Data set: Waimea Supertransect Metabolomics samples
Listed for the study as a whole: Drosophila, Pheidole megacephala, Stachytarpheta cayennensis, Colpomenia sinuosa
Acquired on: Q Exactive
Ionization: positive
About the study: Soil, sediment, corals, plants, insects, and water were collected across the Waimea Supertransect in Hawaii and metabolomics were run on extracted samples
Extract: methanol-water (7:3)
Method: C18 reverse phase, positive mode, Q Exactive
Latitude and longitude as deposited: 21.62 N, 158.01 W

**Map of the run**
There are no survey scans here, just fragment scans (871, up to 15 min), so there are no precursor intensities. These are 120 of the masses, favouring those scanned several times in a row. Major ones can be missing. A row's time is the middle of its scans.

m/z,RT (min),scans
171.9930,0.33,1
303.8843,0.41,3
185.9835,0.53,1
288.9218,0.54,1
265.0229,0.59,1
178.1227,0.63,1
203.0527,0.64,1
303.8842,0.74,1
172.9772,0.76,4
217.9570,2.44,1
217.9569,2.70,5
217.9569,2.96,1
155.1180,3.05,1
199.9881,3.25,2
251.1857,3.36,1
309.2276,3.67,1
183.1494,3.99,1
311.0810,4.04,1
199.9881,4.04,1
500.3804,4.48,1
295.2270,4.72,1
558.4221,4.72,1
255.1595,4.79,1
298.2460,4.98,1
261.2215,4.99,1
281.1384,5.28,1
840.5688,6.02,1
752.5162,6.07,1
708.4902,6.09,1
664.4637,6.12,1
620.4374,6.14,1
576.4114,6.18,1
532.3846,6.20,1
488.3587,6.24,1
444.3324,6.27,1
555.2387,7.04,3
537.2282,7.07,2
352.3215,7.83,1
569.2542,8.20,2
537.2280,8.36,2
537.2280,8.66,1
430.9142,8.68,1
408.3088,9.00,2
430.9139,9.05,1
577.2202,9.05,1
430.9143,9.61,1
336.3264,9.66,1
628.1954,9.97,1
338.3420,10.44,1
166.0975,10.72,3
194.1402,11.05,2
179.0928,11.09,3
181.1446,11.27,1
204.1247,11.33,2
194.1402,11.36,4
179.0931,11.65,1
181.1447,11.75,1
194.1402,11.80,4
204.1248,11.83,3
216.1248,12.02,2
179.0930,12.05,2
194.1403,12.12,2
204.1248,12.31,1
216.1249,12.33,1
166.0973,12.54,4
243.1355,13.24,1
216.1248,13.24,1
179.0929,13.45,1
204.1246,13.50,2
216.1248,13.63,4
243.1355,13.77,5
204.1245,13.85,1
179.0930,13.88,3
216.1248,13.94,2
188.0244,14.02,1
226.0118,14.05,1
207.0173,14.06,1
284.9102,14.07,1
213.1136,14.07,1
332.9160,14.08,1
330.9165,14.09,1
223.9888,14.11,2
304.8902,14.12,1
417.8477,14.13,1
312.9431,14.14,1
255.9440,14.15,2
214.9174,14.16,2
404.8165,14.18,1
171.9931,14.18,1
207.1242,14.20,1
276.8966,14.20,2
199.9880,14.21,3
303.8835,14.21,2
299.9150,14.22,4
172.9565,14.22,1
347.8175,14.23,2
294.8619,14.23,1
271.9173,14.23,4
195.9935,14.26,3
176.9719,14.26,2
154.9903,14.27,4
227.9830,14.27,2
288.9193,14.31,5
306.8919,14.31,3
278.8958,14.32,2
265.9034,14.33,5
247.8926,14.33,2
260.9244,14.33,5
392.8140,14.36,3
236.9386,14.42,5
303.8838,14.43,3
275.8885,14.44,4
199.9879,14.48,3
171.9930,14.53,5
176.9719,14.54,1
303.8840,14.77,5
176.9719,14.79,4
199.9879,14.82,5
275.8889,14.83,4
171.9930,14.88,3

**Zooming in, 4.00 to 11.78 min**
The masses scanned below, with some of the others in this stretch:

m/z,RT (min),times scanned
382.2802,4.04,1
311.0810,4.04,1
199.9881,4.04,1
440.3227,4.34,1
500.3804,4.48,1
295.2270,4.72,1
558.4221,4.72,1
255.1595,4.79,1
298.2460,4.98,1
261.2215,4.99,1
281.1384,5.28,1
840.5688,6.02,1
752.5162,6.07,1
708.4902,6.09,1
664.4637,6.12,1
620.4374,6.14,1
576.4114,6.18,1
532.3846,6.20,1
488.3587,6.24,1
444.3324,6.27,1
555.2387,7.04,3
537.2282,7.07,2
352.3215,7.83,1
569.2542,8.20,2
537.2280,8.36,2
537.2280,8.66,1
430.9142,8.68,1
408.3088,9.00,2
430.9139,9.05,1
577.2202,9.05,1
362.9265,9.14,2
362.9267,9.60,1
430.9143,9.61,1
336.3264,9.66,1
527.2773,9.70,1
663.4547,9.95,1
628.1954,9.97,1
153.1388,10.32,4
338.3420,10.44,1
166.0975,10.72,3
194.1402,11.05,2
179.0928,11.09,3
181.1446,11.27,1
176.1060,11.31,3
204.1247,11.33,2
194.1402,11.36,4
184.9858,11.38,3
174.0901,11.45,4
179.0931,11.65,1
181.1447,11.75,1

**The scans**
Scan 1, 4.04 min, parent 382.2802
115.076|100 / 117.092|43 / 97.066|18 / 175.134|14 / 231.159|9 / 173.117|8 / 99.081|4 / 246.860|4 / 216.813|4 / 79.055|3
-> C18H40NO7+; most likely C18H36O7 as [M+NH4]+. No structure assigned. Likely class: Organooxygen compounds.
Candidates for C18H36O7 [M+NH4]+, with the chance of each:
  CC(O)COC(C)COC(C)COC(C)COC(C)COCC1CO1 (in silico) (0.07)
  CC(O)COC(C)COCC(C)OCC(C)OCC1COC(C)(C)O1 (0.04)
  CC(=O)COCC(C)OCC(C)OCC(C)OCC(C)OCC(C)O (in silico) (0.03)
  not listed (0.86)
Peak assignments:
  175.134: C9H19O3+
  173.117: C9H17O3+
  117.092: C6H13O2+
  115.076: C6H11O2+
  99.081: C6H11O+
  97.066: C6H9O+

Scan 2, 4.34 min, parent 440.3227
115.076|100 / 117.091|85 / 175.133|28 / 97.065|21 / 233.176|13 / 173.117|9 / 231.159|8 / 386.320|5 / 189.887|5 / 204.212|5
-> C21H46NO8+; most likely C21H42O8 as [M+NH4]+. No structure assigned. Likely class: Organooxygen compounds.
Candidates for C21H42O8 [M+NH4]+, with the chance of each:
  CC(O)COC(C)COC(C)COC(C)COC(C)COC(C)COCC1CO1 (in silico) (0.13)
  not listed (0.87)
Peak assignments:
  233.176: C12H25O4+
  231.159: C12H23O4+
  175.133: C9H19O3+
  173.117: C9H17O3+
  117.091: C6H13O2+
  115.076: C6H11O2+
  97.065: C6H9O+

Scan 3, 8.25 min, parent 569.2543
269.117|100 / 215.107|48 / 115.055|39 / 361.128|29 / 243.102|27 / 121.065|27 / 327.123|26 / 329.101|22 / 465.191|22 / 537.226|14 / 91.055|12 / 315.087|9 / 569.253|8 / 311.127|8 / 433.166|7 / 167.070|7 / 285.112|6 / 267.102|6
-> C35H37O7+; most likely C35H36O7 as [M+H]+. No structure assigned.
Peak assignments:
  569.253: C35H37O7+ (precursor)
  465.191: C27H29O7+
  433.166: C26H25O6+
  361.128: C19H21O7+
  327.123: C19H19O5+
  315.087: C17H15O6+
  269.117: C17H17O3+
  267.102: C17H15O3+
  243.102: C15H15O3+
  215.107: C14H15O2+
  167.070: C9H11O3+
  121.065: C8H9O+
  115.055: C9H7+
  91.055: C7H7+

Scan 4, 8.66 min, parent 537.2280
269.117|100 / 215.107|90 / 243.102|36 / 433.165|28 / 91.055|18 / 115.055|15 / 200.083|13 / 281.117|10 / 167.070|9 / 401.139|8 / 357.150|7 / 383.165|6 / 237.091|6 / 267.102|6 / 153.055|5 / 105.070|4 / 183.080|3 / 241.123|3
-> Tentative composition C34H33O6+. Likely class: Flavonoids.
Peak assignments:
  433.165: C26H25O6+
  401.139: C25H21O5+
  383.165: C26H23O3+
  357.150: C24H21O3+
  281.117: C18H17O3+
  269.117: C17H17O3+
  267.102: C17H15O3+
  243.102: C15H15O3+
  237.091: C16H13O2+
  215.107: C14H15O2+
  200.083: C13H12O2+•
  167.070: C9H11O3+
  153.055: C8H9O3+
  115.055: C9H7+
  91.055: C7H7+

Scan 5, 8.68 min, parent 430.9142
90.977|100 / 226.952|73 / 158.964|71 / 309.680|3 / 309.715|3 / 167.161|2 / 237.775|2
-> Reads as salt cluster ion.

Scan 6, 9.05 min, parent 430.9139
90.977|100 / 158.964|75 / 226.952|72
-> Reads as salt cluster ion.

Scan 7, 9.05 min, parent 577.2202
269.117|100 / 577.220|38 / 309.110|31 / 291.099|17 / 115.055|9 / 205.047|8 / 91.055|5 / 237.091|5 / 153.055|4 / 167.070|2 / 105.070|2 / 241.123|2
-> C34H34NaO7+; most likely C34H34O7 as [M+Na]+. No structure assigned.
Candidates for C34H34O7 [M+Na]+, with the chance of each:
  COc1cc(OC)c2c(c1)OC(c1ccccc1)CC2OC1CC(c2ccccc2)Oc2cc(OC)cc(OC)c21 (in silico) (0.14)
  COc1cc(O)c(C(C=Cc2ccccc2)OC(C=Cc2ccccc2)c2c(O)cc(OC)cc2OC)c(OC)c1 (in silico) (0.04)
  not listed (0.82)
Peak assignments:
  577.220: C34H34NaO7+ (precursor)
  309.110: C17H18NaO4+
  291.099: C17H16NaO3+
  269.117: C17H17O3+
  237.091: C16H13O2+
  205.047: C9H10NaO4+
  153.055: C8H9O3+
  115.055: C9H7+
  91.055: C7H7+

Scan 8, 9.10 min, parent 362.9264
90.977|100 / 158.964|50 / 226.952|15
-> Reads as salt cluster ion.

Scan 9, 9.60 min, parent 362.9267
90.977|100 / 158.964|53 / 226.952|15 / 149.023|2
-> Reads as salt cluster ion.

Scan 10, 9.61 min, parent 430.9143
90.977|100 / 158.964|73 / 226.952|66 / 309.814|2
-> Reads as salt cluster ion.

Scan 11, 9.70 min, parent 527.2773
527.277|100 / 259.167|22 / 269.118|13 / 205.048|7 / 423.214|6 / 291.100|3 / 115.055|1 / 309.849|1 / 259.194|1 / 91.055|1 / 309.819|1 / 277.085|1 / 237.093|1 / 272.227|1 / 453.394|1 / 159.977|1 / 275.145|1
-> Fragments with one fitting formula: 115.055 C9H7+, 91.055 C7H7+. Candidate ion formulas, none certain: C32H40NaO5+, score 0.21. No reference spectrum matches.

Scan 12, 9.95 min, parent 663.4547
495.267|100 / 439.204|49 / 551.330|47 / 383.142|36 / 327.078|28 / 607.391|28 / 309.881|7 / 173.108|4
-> [M+H]+ of C42H63O4P, probably Tris(2,4-di-tert-butylphenyl)phosphate, CC(C)(C)c1ccc(OP(=O)(Oc2ccc(C(C)(C)C)cc2C(C)(C)C)Oc2ccc(C(C)(C)C)cc2C(C)(C)C)c(C(C)(C)C)c1. Likely class: Organic phosphoric acids and derivatives.
Candidates for C42H63O4P [M+H]+, with the chance of each:
  Tris(2,4-di-tert-butylphenyl)phosphate, CC(C)(C)c1ccc(OP(=O)(Oc2ccc(C(C)(C)C)cc2C(C)(C)C)Oc2ccc(C(C)(C)C)cc2C(C)(C)C)c(C(C)(C)C)c1 (0.77)
  tris(3,5-ditert-butylphenyl) phosphate, CC(C)(C)c1cc(OP(=O)(Oc2cc(C(C)(C)C)cc(C(C)(C)C)c2)Oc2cc(C(C)(C)C)cc(C(C)(C)C)c2)cc(C(C)(C)C)c1 (0.04)
  not listed (0.19)
Peak assignments:
  607.391: C38H56O4P+ (C4H8 lost)
  551.330: C34H48O4P+
  495.267: C30H40O4P+
  439.204: C26H32O4P+
  383.142: C22H24O4P+
  327.078: C18H16O4P+

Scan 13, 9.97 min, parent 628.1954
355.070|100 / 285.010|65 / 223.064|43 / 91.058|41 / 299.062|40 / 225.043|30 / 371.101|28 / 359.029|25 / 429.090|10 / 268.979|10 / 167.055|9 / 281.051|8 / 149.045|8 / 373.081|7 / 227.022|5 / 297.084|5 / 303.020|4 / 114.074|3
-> Reads as siloxane background ion.

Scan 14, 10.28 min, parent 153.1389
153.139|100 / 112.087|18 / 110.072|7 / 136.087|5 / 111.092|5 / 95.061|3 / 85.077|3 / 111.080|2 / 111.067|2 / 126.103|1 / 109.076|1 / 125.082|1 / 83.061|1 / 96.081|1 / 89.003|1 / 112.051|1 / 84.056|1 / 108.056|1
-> The ion is C9H17N2+. A better scan would help confirm this.

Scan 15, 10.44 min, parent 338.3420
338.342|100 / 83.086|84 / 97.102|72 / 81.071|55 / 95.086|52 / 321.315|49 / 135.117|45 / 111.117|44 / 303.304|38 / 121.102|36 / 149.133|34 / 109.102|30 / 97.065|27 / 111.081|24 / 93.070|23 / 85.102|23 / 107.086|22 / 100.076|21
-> C22H44NO+; most likely C22H43NO as [M+H]+. No structure assigned. Likely class: Fatty Acyls.
Peak assignments:
  338.342: C22H44NO+ (precursor)
  321.315: C22H41O+ (NH3 lost)
  303.304: C22H39+ (H2O + NH3 lost)
  149.133: C11H17+
  135.117: C10H15+
  121.102: C9H13+
  111.117: C8H15+
  111.081: C7H11O+
  109.102: C8H13+
  107.086: C8H11+
  100.076: C5H10NO+
  97.102: C7H13+
  97.065: C6H9O+
  95.086: C7H11+
  93.070: C7H9+
  85.102: C6H13+
  83.086: C6H11+
  81.071: C6H9+

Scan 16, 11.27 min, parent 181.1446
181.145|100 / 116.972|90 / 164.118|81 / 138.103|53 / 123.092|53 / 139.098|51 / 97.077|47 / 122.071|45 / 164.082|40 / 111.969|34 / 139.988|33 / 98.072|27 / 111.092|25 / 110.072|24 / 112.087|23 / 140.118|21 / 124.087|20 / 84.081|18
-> Tentative composition C9H17N4+.
Peak assignments:
  181.145: C9H17N4+ (precursor)
  164.118: C9H14N3+ (NH3 lost)
  140.118: C7H14N3+ (C2H3N lost)
  139.098: C6H11N4+ (C3H6 lost)
  138.103: C7H12N3+ (C2H5N lost)
  124.087: C6H10N3+ (C3H7N lost)
  123.092: C7H11N2+ (C2H6N2 lost)
  122.071: C6H8N3+ (C3H9N lost)
  112.087: C5H10N3+ (C4H7N lost)
  111.092: C6H11N2+ (C3H6N2 lost)
  110.072: C5H8N3+ (C4H9N lost)
  98.072: C4H8N3+ (C5H9N lost)
  97.077: C5H9N2+ (C4H8N2 lost)
  84.081: C5H10N+ (C4H7N3 lost)

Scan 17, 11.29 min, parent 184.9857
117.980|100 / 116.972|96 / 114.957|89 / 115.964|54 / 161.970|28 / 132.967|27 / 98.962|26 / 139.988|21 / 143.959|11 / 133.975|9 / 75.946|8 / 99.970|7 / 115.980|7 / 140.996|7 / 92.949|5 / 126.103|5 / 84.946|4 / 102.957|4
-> Reads as inorganic or metal-containing ion.

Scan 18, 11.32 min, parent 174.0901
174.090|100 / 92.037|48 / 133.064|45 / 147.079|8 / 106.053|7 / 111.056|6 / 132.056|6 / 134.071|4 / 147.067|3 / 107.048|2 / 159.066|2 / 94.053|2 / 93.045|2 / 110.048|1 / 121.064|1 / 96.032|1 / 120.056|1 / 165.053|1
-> Precursor loses HCN to 147.079. Fragments with one fitting formula: 134.071 C7H8N3+, 132.056 C7H6N3+. Formula: undetermined. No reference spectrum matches.

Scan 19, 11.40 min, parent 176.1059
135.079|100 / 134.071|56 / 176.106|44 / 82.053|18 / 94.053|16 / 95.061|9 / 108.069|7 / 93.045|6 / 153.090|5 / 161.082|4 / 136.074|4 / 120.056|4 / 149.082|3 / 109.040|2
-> Fragments with one fitting formula: 134.071 C7H8N3+. Formula: undetermined. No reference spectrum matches.

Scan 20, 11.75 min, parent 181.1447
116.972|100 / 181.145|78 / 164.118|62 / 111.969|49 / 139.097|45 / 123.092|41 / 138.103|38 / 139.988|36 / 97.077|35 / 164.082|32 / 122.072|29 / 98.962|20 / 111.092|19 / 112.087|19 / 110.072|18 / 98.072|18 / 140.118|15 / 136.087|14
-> Tentative composition C9H17N4+.
Peak assignments:
  181.145: C9H17N4+ (precursor)
  164.118: C9H14N3+ (NH3 lost)
  140.118: C7H14N3+ (C2H3N lost)
  139.097: C6H11N4+ (C3H6 lost)
  138.103: C7H12N3+ (C2H5N lost)
  136.087: C7H10N3+ (C2H7N lost)
  123.092: C7H11N2+ (C2H6N2 lost)
  122.072: C6H8N3+ (C3H9N lost)
  112.087: C5H10N3+ (C4H7N lost)
  111.092: C6H11N2+ (C3H6N2 lost)
  110.072: C5H8N3+ (C4H9N lost)
  98.072: C4H8N3+ (C5H9N lost)
  97.077: C5H9N2+ (C4H8N2 lost)

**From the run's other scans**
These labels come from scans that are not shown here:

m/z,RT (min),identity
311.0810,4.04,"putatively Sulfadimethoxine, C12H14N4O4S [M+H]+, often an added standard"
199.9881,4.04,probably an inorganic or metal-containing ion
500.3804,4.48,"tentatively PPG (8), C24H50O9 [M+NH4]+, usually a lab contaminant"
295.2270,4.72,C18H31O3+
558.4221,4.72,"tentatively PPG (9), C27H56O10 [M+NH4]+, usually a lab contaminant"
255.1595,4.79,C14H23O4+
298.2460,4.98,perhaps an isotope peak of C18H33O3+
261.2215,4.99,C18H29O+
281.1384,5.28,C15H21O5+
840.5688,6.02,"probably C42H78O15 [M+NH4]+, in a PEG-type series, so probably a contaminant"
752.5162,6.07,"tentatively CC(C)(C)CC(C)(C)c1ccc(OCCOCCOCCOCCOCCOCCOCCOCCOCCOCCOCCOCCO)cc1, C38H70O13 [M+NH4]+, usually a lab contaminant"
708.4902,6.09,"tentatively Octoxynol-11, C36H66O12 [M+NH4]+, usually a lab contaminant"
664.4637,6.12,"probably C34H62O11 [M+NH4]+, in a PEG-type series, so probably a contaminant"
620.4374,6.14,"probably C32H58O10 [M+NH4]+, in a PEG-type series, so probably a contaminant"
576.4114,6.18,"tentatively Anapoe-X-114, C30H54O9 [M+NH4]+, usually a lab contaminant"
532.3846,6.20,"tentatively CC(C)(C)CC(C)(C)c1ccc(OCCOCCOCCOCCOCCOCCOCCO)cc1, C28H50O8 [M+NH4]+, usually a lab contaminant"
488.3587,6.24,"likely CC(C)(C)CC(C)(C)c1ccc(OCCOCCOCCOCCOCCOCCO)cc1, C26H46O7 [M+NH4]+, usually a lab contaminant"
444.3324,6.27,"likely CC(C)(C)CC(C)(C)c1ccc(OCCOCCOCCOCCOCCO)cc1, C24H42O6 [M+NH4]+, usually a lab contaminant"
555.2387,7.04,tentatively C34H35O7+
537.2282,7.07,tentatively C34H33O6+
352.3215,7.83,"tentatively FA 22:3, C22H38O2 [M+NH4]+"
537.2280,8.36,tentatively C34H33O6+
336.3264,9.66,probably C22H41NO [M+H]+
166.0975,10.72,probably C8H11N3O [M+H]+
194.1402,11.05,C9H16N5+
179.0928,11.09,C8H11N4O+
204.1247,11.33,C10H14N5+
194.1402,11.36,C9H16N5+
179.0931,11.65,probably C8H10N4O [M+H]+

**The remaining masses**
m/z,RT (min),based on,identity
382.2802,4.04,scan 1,probably C18H36O7 [M+NH4]+
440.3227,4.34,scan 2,probably C21H42O8 [M+NH4]+
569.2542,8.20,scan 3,probably C35H36O7 [M+H]+
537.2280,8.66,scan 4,tentatively C34H33O6+
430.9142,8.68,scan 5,probably a salt cluster ion
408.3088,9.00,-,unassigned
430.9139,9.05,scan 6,probably a salt cluster ion
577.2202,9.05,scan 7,probably C34H34O7 [M+Na]+
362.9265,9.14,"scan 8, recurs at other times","probably a salt cluster ion (perhaps background, or a peak's tail)"
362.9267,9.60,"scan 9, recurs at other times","probably a salt cluster ion (perhaps background, or a peak's tail)"
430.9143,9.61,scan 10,probably a salt cluster ion
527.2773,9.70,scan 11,unassigned
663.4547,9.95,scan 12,"likely Tris(2,4-di-tert-butylphenyl)phosphate, C42H63O4P [M+H]+, usually a lab contaminant"
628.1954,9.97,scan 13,probably a siloxane background ion
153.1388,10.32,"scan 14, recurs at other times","probably C9H17N2+ (perhaps background, or a peak's tail)"
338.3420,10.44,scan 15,probably C22H43NO [M+H]+
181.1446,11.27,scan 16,tentatively C9H17N4+
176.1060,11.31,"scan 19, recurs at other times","unassigned (perhaps background, or a peak's tail)"
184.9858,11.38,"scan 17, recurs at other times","probably an inorganic or metal-containing ion (perhaps background, or a peak's tail)"
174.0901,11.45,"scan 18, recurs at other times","unassigned (perhaps background, or a peak's tail)"
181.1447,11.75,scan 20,tentatively C9H17N4+